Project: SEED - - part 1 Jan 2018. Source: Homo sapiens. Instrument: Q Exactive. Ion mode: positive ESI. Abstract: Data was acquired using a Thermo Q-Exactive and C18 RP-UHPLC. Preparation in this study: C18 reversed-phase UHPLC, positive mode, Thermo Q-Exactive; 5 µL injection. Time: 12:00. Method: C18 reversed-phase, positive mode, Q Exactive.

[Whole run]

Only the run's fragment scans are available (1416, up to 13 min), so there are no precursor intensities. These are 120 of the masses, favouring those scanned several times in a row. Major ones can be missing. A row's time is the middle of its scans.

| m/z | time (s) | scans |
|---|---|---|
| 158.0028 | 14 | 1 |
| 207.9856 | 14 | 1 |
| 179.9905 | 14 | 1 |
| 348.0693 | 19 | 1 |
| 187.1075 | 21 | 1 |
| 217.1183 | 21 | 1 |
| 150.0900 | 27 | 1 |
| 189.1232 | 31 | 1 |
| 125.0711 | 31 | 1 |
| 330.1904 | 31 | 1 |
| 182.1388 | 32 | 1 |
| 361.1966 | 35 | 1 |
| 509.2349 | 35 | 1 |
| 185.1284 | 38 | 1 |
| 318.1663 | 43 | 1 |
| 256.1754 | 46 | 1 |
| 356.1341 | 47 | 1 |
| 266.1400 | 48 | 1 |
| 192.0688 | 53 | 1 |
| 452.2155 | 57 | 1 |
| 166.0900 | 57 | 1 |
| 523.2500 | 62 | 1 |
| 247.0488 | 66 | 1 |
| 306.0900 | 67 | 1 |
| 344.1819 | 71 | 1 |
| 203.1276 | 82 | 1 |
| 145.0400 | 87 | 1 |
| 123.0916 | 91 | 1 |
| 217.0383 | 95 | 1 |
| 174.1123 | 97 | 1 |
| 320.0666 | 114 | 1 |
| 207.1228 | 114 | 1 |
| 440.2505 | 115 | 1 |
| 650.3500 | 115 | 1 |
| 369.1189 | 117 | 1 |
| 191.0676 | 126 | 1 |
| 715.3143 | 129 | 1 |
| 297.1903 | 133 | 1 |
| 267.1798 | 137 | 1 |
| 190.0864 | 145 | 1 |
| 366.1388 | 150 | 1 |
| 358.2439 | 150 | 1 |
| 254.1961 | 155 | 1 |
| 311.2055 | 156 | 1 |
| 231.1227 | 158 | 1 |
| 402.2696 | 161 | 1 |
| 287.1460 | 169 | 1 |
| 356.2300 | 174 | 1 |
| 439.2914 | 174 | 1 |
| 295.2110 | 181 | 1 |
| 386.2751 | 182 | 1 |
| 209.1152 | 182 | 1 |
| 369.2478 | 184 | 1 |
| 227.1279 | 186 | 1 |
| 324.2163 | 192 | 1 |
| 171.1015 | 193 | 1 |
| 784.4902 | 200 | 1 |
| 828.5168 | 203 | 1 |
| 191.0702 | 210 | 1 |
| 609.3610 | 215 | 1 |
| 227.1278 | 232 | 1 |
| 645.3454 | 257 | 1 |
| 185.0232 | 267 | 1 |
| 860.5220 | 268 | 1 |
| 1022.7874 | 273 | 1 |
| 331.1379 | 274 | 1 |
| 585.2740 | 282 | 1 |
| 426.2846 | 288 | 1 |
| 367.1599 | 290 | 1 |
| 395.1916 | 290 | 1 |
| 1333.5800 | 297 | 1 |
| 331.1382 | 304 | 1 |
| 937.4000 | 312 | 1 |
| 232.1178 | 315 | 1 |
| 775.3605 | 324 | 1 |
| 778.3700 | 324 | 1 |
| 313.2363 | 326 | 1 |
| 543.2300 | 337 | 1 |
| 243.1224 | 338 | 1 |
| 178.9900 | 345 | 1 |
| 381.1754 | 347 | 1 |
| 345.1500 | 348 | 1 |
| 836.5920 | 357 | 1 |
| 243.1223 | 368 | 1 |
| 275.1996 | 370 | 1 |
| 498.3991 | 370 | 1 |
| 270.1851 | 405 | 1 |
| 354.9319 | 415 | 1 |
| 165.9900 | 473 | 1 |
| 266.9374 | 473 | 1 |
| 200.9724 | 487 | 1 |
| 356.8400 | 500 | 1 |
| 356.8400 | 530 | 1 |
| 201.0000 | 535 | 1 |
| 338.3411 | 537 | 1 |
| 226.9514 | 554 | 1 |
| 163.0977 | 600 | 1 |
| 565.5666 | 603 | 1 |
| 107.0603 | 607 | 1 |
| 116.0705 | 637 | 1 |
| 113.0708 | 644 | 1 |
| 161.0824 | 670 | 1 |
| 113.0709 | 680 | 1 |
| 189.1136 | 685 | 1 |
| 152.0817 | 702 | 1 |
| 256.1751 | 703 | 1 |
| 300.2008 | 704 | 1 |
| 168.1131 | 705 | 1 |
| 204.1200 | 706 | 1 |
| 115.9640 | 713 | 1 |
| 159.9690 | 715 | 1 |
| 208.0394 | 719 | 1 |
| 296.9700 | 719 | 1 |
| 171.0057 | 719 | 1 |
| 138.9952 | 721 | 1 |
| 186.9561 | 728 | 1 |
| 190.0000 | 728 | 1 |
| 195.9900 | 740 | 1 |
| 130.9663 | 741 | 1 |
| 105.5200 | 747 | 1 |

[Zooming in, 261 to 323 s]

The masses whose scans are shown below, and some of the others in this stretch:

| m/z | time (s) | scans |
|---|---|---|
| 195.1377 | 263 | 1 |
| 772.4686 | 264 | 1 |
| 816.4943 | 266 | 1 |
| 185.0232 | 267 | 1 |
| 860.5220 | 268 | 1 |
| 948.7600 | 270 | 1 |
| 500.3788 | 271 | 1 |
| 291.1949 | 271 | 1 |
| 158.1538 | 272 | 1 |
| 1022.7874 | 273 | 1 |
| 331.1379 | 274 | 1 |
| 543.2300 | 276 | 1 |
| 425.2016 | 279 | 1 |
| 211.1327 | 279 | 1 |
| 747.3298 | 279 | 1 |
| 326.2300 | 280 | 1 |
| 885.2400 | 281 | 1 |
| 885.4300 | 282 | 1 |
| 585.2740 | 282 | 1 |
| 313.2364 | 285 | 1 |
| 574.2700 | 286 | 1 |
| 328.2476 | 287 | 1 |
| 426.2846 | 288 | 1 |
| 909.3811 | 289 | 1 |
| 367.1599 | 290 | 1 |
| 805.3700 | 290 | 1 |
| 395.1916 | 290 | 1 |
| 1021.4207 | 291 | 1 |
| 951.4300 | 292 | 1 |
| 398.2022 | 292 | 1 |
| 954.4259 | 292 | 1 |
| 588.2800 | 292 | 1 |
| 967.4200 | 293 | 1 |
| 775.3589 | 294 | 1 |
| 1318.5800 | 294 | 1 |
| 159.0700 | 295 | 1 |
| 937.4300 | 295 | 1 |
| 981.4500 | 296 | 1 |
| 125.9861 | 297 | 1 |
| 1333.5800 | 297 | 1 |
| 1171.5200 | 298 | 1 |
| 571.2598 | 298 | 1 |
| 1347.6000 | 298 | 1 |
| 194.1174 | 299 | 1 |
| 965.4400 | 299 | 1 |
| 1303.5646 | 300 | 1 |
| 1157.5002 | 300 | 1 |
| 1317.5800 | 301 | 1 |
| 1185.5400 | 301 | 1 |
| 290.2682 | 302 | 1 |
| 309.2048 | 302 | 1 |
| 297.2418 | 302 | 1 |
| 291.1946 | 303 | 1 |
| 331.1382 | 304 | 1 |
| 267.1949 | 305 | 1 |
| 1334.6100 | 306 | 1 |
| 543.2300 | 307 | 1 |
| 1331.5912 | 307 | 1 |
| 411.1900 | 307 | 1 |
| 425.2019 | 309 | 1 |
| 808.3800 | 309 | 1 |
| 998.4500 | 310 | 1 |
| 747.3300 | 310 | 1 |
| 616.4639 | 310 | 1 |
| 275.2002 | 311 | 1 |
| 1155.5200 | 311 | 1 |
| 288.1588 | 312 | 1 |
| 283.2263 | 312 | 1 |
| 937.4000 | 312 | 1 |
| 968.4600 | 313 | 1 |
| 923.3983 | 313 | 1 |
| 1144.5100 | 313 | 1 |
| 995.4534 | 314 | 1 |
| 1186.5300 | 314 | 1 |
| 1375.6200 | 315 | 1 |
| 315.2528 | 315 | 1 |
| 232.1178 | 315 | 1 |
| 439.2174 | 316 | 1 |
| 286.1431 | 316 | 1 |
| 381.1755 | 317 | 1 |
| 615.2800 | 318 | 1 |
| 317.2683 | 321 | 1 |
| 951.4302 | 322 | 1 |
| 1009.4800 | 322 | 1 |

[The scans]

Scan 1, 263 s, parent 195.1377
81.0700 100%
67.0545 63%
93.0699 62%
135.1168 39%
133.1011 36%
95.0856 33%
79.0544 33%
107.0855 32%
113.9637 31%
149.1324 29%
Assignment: Ion formula C12H19O2+; adduct and structure open. Confidence 1.00.
Annotated peaks: 67.0545 C5H7+; 79.0544 C6H7+; 81.0700 C6H9+; 93.0699 C7H9+; 95.0856 C7H11+; 107.0855 C8H11+ loss of C4H8O2; 133.1011 C10H13+ loss of C2H6O2; 135.1168 C10H15+ loss of C2H4O2; 149.1324 C11H17+ loss of CH2O2

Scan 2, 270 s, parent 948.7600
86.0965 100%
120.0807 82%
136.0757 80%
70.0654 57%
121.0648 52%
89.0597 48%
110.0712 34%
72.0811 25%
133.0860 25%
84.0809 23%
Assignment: By mass alone: 136.0757 C8H10NO+, 133.0860 C6H13O3+, 121.0648 C8H9O+, 120.0807 C8H10N+, 110.0712 C5H8N3+, 89.0597 C4H9O2+, 86.0965 C5H12N+, 84.0809 C5H10N+, 72.0811 C4H10N+, 70.0654 C4H8N+. Possible markers: 136.0757 (tyrosine immonium), 133.0860 (polyethylene glycol unit), 120.0807 (phenylalanine immonium).

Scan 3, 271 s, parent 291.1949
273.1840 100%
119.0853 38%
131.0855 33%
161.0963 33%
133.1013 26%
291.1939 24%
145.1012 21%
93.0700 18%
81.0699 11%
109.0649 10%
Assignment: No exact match. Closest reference: FA 18:2;O3 ([M+H-2H2O]+ 293.2111), shifted by -2.0157 (-H2). Ion formula C18H27O3+. The link is tentative.
Annotated peaks: 81.0699 C6H9+; 93.0700 C7H9+; 109.0649 C7H9O+; 119.0853 C9H11+; 131.0855 C10H11+; 133.1013 C10H13+; 145.1012 C11H13+; 161.0963 C11H13O+; 273.1840 C18H25O2+ loss of H2O; 291.1939 precursor

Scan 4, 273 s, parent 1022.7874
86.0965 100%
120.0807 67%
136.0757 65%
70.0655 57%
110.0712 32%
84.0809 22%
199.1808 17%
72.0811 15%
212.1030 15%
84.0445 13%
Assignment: By mass alone: 136.0757 C8H10NO+, 120.0807 C8H10N+, 110.0712 C5H8N3+, 86.0965 C5H12N+, 84.0809 C5H10N+, 84.0445 C4H6NO+, 72.0811 C4H10N+, 70.0655 C4H8N+. Possible markers: 136.0757 (tyrosine immonium), 120.0807 (phenylalanine immonium), 110.0712 (histidine immonium).

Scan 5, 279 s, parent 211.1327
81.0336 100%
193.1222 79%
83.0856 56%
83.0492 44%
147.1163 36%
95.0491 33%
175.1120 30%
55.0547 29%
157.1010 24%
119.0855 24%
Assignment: Ion formula C12H19O3+; adduct and structure open. Confidence 1.00.
Annotated peaks: 55.0547 C4H7+; 81.0336 C5H5O+; 83.0492 C5H7O+; 83.0856 C6H11+; 95.0491 C6H7O+; 119.0855 C9H11+ loss of C3H8O3; 147.1163 C11H15+ loss of CH2O2 + H2O; 157.1010 C12H13+ loss of 3 H2O; 175.1120 C12H15O+ loss of 2 H2O; 193.1222 C12H17O2+ loss of H2O
Possible structures for C12H18O3 [M+H]+ (probability): 2-furan-octanoic acid, O=C(O)CCCCCCCc1ccco1 (0.47); other (0.53)

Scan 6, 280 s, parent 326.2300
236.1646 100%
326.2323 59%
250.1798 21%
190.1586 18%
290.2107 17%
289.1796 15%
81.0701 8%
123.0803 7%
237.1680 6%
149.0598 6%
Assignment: By mass alone: 81.0701 C6H9+. Ranked ion formulas (unconfirmed): C16H33NNaO4+, score 0.08.

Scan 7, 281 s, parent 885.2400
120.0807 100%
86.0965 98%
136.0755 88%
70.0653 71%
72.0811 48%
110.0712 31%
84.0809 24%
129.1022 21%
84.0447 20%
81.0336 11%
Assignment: By mass alone: 136.0755 C8H10NO+, 129.1022 C6H13N2O+, 120.0807 C8H10N+, 110.0712 C5H8N3+, 86.0965 C5H12N+, 84.0809 C5H10N+, 84.0447 C4H6NO+, 81.0336 C5H5O+, 72.0811 C4H10N+, 70.0653 C4H8N+. Possible markers: 136.0755 (tyrosine immonium), 120.0807 (phenylalanine immonium), 110.0712 (histidine immonium).

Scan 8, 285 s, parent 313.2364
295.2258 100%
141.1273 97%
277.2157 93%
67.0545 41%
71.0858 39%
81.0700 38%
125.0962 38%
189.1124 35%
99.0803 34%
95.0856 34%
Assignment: Ion formula C18H33O4+; adduct and structure open. Confidence 1.00.
Annotated peaks: 67.0545 C5H7+; 71.0858 C5H11+; 81.0700 C6H9+; 95.0856 C7H11+; 99.0803 C6H11O+; 125.0962 C8H13O+; 141.1273 C9H17O+; 189.1124 C9H17O4+; 277.2157 C18H29O2+ loss of 2 H2O; 295.2258 C18H31O3+ loss of H2O
Possible structures for C18H32O4 [M+H]+ (probability): CCCCCC(=O)CCCC(=O)CCCCCCCC(=O)O (in silico) (0.08); other (0.92)

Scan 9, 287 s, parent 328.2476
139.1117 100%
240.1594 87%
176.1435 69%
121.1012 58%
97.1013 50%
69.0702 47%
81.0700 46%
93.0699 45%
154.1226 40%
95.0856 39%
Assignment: Best ion formula, uncertain: C18H34NO4+. Confidence 0.88.
Annotated peaks: 69.0702 C5H9+; 81.0700 C6H9+; 93.0699 C7H9+; 95.0856 C7H11+; 97.1013 C7H13+; 121.1012 C9H13+; 139.1117 C9H15O+; 154.1226 C9H16NO+; 176.1435 C12H18N+; 240.1594 C13H22NO3+ loss of C5H12O

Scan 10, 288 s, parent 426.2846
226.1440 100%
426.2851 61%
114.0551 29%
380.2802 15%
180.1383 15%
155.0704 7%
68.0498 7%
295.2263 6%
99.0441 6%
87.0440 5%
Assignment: Best ion formula, uncertain: C23H40NO6+. Confidence 0.70.
Annotated peaks: 68.0498 C4H6N+; 87.0440 C4H7O2+; 99.0441 C5H7O2+; 114.0551 C5H8NO2+; 155.0704 C8H11O3+; 180.1383 C11H18NO+; 226.1440 C12H20NO3+; 295.2263 C18H31O3+; 380.2802 C22H38NO4+ loss of CH2O2; 426.2851 precursor

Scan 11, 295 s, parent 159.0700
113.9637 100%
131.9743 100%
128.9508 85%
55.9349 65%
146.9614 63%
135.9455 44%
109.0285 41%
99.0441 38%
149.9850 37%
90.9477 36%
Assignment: Unassigned.

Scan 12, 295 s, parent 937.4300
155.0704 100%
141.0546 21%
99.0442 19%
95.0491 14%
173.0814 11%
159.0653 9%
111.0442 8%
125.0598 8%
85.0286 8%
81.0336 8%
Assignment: By mass alone: 159.0653 C7H11O4+, 155.0704 C8H11O3+, 141.0546 C7H9O3+, 125.0598 C7H9O2+, 111.0442 C6H7O2+, 99.0442 C5H7O2+, 95.0491 C6H7O+, 85.0286 C4H5O2+, 81.0336 C5H5O+.

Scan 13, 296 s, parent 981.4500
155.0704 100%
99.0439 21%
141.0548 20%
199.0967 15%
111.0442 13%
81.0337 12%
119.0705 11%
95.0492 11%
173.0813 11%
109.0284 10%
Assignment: By mass alone: 155.0704 C8H11O3+, 141.0548 C7H9O3+, 119.0705 C5H11O3+, 111.0442 C6H7O2+, 109.0284 C6H5O2+, 95.0492 C6H7O+, 81.0337 C5H5O+.

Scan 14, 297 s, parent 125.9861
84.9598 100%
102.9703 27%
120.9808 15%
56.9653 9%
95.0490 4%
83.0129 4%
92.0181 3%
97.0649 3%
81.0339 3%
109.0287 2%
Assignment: Probably not a sample metabolite as such: calcium adduct ion, CaC3H4NO2+. Confidence 0.65.

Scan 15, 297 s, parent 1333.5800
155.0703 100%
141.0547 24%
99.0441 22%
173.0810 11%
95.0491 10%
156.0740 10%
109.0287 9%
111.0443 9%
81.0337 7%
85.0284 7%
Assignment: By mass alone: 155.0703 C8H11O3+, 141.0547 C7H9O3+, 111.0443 C6H7O2+, 109.0287 C6H5O2+, 99.0441 C5H7O2+, 95.0491 C6H7O+, 85.0284 C4H5O2+, 81.0337 C5H5O+.

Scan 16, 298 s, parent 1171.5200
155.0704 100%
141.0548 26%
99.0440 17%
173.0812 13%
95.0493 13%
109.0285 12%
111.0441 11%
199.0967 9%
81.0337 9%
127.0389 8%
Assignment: By mass alone: 155.0704 C8H11O3+, 141.0548 C7H9O3+, 127.0389 C6H7O3+, 111.0441 C6H7O2+, 109.0285 C6H5O2+, 99.0440 C5H7O2+, 95.0493 C6H7O+, 81.0337 C5H5O+.

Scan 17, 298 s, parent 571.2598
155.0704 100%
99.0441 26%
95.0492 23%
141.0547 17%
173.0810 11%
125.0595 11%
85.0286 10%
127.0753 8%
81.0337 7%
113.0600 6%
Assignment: Best ion formula, uncertain: C24H43O15+. Confidence 0.82.
Annotated peaks: 81.0337 C5H5O+; 85.0286 C4H5O2+; 95.0492 C6H7O+; 99.0441 C5H7O2+; 113.0600 C6H9O2+; 125.0595 C7H9O2+; 127.0753 C7H11O2+; 141.0547 C7H9O3+; 155.0704 C8H11O3+; 173.0810 C8H13O4+

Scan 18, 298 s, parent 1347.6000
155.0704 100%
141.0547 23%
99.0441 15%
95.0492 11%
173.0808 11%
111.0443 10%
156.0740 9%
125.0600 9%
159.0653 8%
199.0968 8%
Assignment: By mass alone: 155.0704 C8H11O3+, 141.0547 C7H9O3+, 125.0600 C7H9O2+, 111.0443 C6H7O2+, 99.0441 C5H7O2+, 95.0492 C6H7O+.

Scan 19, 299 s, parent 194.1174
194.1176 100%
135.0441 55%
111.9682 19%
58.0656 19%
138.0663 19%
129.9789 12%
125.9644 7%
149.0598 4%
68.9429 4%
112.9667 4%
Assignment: Best ion formula, uncertain: C11H16NO2+. This spectrum alone may not be enough to confirm it. Confidence 0.84.
Annotated peaks: 58.0656 C3H8N+; 135.0441 C8H7O2+ loss of C3H9N; 149.0598 C9H9O2+ loss of C2H7N; 194.1176 precursor
Possible structures for C11H16NO2 [M]+ (probability): (4-carboxyphenyl)methyl-trimethylazanium, C[N+](C)(C)Cc1ccc(C(=O)O)cc1 (0.41); (3-carboxyphenyl)methyl-trimethylazanium, C[N+](C)(C)Cc1cccc(C(=O)O)c1 (0.04); other (0.55)

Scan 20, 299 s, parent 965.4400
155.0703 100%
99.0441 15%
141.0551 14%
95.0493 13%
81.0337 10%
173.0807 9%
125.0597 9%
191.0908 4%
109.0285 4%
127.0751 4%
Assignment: By mass alone: 155.0703 C8H11O3+, 141.0551 C7H9O3+, 125.0597 C7H9O2+, 99.0441 C5H7O2+, 95.0493 C6H7O+, 81.0337 C5H5O+.

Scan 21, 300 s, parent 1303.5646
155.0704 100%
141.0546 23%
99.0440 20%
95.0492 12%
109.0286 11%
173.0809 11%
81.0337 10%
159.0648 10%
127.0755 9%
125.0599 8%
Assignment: By mass alone: 155.0704 C8H11O3+, 141.0546 C7H9O3+, 127.0755 C7H11O2+, 125.0599 C7H9O2+, 109.0286 C6H5O2+, 99.0440 C5H7O2+, 95.0492 C6H7O+, 81.0337 C5H5O+.

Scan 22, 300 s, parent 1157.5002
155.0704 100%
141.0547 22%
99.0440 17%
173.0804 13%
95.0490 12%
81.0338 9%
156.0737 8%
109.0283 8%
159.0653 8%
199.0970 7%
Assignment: By mass alone: 155.0704 C8H11O3+, 141.0547 C7H9O3+, 109.0283 C6H5O2+, 99.0440 C5H7O2+, 95.0490 C6H7O+, 81.0338 C5H5O+.

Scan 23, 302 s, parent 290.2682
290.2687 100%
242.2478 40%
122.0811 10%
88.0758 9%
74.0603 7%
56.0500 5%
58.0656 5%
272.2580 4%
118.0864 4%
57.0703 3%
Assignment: Ion C16H36NO3+, likely [M+H]+ of C16H35NO3; structure open. Confidence 0.90.
Annotated peaks: 56.0500 C3H6N+; 57.0703 C4H9+; 58.0656 C3H8N+; 74.0603 C3H8NO+; 88.0758 C4H10NO+; 118.0864 C5H12NO2+; 122.0811 C4H12NO3+; 242.2478 C15H32NO+ loss of CH4O2; 272.2580 C16H34NO2+ loss of H2O; 290.2687 precursor
Possible structures for C16H35NO3 [M+H]+ (probability): N,N-bis(2-hydroxyethyl)dodecan-1-amine oxide, CCCCCCCCCCCC[N+]([O-])(CCO)CCO (0.49); other (0.51)

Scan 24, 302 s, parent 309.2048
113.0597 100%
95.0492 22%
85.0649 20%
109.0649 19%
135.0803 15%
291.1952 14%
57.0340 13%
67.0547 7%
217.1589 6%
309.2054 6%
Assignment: Ion formula C18H29O4+; adduct and structure open. Confidence 0.97.
Annotated peaks: 57.0340 C3H5O+; 67.0547 C5H7+; 85.0649 C5H9O+; 95.0492 C6H7O+; 109.0649 C7H9O+; 113.0597 C6H9O2+; 135.0803 C9H11O+; 217.1589 C15H21O+ loss of C3H8O3; 291.1952 C18H27O3+ loss of H2O; 309.2054 precursor

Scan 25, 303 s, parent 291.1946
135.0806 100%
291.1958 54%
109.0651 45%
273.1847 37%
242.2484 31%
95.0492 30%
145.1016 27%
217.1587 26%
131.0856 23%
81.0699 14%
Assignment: Ion formula C18H27O3+; adduct and structure open. Confidence 1.00.
Annotated peaks: 81.0699 C6H9+; 95.0492 C6H7O+; 109.0651 C7H9O+; 131.0856 C10H11+; 135.0806 C9H11O+; 145.1016 C11H13+; 217.1587 C15H21O+ loss of C3H6O2; 273.1847 C18H25O2+ loss of H2O; 291.1958 precursor

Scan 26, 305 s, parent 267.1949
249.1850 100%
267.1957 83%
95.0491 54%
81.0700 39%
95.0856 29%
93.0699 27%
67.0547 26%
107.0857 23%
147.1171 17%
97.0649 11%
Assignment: Ion formula C16H27O3+; adduct and structure open. Confidence 1.00.
Annotated peaks: 67.0547 C5H7+; 81.0700 C6H9+; 93.0699 C7H9+; 95.0491 C6H7O+; 95.0856 C7H11+; 97.0649 C6H9O+; 107.0857 C8H11+; 147.1171 C11H15+; 249.1850 C16H25O2+ loss of H2O; 267.1957 precursor

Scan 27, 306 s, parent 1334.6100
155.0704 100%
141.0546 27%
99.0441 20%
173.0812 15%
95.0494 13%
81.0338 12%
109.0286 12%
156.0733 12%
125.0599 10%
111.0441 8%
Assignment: By mass alone: 155.0704 C8H11O3+, 141.0546 C7H9O3+, 125.0599 C7H9O2+, 111.0441 C6H7O2+, 109.0286 C6H5O2+, 99.0441 C5H7O2+, 95.0494 C6H7O+, 81.0338 C5H5O+.

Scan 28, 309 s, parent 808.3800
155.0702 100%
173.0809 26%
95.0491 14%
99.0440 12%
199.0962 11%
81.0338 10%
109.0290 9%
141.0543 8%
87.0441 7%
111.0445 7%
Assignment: By mass alone: 155.0702 C8H11O3+, 111.0445 C6H7O2+, 109.0290 C6H5O2+, 99.0440 C5H7O2+, 95.0491 C6H7O+, 87.0441 C4H7O2+, 81.0338 C5H5O+.

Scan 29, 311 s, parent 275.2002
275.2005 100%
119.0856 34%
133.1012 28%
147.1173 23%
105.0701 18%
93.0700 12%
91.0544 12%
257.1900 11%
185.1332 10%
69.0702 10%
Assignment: Ion formula C18H27O2+; adduct and structure open. Confidence 1.00. Likely class: Fatty Acyls.
Annotated peaks: 69.0702 C5H9+; 91.0544 C7H7+; 93.0700 C7H9+; 105.0701 C8H9+; 119.0856 C9H11+; 133.1012 C10H13+; 147.1173 C11H15+; 185.1332 C14H17+ loss of C4H10O2; 257.1900 C18H25O+ loss of H2O; 275.2005 precursor

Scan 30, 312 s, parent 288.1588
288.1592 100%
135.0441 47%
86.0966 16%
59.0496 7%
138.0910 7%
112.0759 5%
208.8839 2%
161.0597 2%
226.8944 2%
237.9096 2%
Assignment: Formula C17H21NO3, ion [M+H]+. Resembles Piperanine (O=C(C=CCCc1ccc2c(c1)OCO2)N1CCCCC1) but not peak for peak; possibly an isomer.
Annotated peaks: 86.0966 C5H12N+; 112.0759 C6H10NO+; 135.0441 C8H7O2+; 138.0910 C8H12NO+; 161.0597 C10H9O2+; 288.1592 precursor

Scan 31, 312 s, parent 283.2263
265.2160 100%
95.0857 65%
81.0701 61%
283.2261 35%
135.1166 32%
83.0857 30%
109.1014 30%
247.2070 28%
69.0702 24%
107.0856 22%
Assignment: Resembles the [M+H-H2O]+ spectrum of FA 16:1 (m/z 237.2213); the precursor differs by +CH2O2. Ion formula C17H31O3+. The link is tentative.
Annotated peaks: 69.0702 C5H9+; 81.0701 C6H9+; 83.0857 C6H11+; 95.0857 C7H11+; 107.0856 C8H11+; 109.1014 C8H13+; 135.1166 C10H15+; 265.2160 C17H29O2+ loss of H2O; 283.2261 precursor

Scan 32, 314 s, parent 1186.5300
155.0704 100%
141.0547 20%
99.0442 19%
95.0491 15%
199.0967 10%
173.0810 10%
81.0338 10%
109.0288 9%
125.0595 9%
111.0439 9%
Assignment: By mass alone: 155.0704 C8H11O3+, 141.0547 C7H9O3+, 111.0439 C6H7O2+, 109.0288 C6H5O2+, 99.0442 C5H7O2+, 95.0491 C6H7O+, 81.0338 C5H5O+.

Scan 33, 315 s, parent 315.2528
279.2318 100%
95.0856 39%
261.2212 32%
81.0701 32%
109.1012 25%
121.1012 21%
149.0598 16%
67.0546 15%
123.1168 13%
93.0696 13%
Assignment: Ion C18H35O4+, likely [M+H]+ of C18H34O4; structure open. Confidence 0.80.
Annotated peaks: 67.0546 C5H7+; 81.0701 C6H9+; 93.0696 C7H9+; 95.0856 C7H11+; 109.1012 C8H13+; 121.1012 C9H13+; 123.1168 C9H15+; 261.2212 C18H29O+ loss of 3 H2O; 279.2318 C18H31O2+ loss of 2 H2O
Possible structures for C18H34O4 [M+H]+ (probability): 18-hydroxy-(9,10)-epoxy-octadecanoate, O=C(O)CCCCCCCC1OC1CCCCCCCCO (0.10); other (0.90)

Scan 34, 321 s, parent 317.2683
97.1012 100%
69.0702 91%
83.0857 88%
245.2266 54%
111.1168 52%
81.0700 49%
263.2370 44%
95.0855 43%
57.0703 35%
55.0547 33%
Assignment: Ion C18H37O4+, likely [M+H]+ of C18H36O4; structure open. Confidence 0.97. Likely class: Fatty Acyls.
Annotated peaks: 55.0547 C4H7+; 57.0703 C4H9+; 69.0702 C5H9+; 81.0700 C6H9+; 83.0857 C6H11+; 95.0855 C7H11+; 97.1012 C7H13+; 111.1168 C8H15+; 245.2266 C18H29+; 263.2370 C18H31O+ loss of 3 H2O

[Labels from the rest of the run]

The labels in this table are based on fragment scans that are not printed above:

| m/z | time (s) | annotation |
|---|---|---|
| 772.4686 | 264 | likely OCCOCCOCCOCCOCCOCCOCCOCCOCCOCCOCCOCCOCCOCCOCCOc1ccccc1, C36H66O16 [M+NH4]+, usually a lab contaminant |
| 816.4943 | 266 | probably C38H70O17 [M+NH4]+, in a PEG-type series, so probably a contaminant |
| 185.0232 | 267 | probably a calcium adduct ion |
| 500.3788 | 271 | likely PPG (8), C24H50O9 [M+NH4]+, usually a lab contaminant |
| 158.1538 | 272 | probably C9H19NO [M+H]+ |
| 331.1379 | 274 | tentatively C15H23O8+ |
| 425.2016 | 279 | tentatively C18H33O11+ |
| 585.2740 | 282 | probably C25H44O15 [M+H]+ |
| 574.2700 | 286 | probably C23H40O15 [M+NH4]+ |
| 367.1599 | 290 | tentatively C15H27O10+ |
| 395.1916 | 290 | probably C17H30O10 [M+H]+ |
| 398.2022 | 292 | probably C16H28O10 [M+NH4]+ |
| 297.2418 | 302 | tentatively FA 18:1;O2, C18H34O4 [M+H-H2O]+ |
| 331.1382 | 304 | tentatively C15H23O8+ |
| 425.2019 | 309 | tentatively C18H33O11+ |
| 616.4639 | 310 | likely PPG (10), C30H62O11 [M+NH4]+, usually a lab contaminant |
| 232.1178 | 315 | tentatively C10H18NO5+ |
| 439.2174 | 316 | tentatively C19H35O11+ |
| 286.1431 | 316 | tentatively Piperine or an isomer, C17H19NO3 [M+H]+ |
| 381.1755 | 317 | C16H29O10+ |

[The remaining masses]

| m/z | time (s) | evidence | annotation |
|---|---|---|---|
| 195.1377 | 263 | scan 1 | C12H19O2+ |
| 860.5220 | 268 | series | likely an ethoxylated polymer, one of a series 44.026 Da apart in neutral mass |
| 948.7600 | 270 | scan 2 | unlabelled |
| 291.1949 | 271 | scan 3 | C18H27O3+ |
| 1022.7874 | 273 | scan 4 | unlabelled |
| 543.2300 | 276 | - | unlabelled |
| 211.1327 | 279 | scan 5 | C12H19O3+ |
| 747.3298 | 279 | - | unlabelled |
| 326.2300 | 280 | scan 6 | unlabelled |
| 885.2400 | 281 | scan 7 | unlabelled |
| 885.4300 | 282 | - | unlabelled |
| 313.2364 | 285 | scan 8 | C18H33O4+ |
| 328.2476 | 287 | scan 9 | tentatively C18H34NO4+ |
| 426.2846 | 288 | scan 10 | tentatively C23H40NO6+ |
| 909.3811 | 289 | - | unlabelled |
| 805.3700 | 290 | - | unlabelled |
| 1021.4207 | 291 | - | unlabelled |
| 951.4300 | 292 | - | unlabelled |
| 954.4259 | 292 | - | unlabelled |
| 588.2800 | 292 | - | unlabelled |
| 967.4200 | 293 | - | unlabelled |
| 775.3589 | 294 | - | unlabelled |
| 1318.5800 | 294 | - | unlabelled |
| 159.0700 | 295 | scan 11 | unlabelled |
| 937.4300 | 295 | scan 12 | unlabelled |
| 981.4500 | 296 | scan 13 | unlabelled |
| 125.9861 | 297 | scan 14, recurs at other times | probably a calcium adduct ion (perhaps background, or a peak's tail) |
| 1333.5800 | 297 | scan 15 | unlabelled |
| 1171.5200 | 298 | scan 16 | unlabelled |
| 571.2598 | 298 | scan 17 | tentatively C24H43O15+ |
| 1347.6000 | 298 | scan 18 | unlabelled |
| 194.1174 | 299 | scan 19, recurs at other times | tentatively C11H16NO2+ (perhaps background, or a peak's tail) |
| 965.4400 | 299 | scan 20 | unlabelled |
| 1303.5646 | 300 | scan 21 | unlabelled |
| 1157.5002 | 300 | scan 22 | unlabelled |
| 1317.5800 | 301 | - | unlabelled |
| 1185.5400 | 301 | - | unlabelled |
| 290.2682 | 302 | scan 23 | probably C16H35NO3 [M+H]+ |
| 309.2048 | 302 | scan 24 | C18H29O4+ |
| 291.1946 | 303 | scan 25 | C18H27O3+ |
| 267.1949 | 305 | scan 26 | C16H27O3+ |
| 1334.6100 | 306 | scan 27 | unlabelled |
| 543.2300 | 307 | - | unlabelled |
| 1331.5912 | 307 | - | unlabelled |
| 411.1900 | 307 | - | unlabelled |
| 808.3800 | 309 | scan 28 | unlabelled |
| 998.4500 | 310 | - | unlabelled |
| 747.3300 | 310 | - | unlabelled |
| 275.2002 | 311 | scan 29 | C18H27O2+ |
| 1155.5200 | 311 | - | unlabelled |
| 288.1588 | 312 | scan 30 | tentatively Piperanine or an isomer, C17H21NO3 [M+H]+ |
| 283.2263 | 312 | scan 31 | C17H31O3+ |
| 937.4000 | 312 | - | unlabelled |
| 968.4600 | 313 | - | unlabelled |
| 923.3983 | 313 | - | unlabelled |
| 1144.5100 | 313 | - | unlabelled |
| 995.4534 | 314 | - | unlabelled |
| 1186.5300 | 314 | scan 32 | unlabelled |
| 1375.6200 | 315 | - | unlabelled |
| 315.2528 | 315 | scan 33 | probably C18H34O4 [M+H]+ |
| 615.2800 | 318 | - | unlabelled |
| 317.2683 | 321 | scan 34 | probably C18H36O4 [M+H]+ |
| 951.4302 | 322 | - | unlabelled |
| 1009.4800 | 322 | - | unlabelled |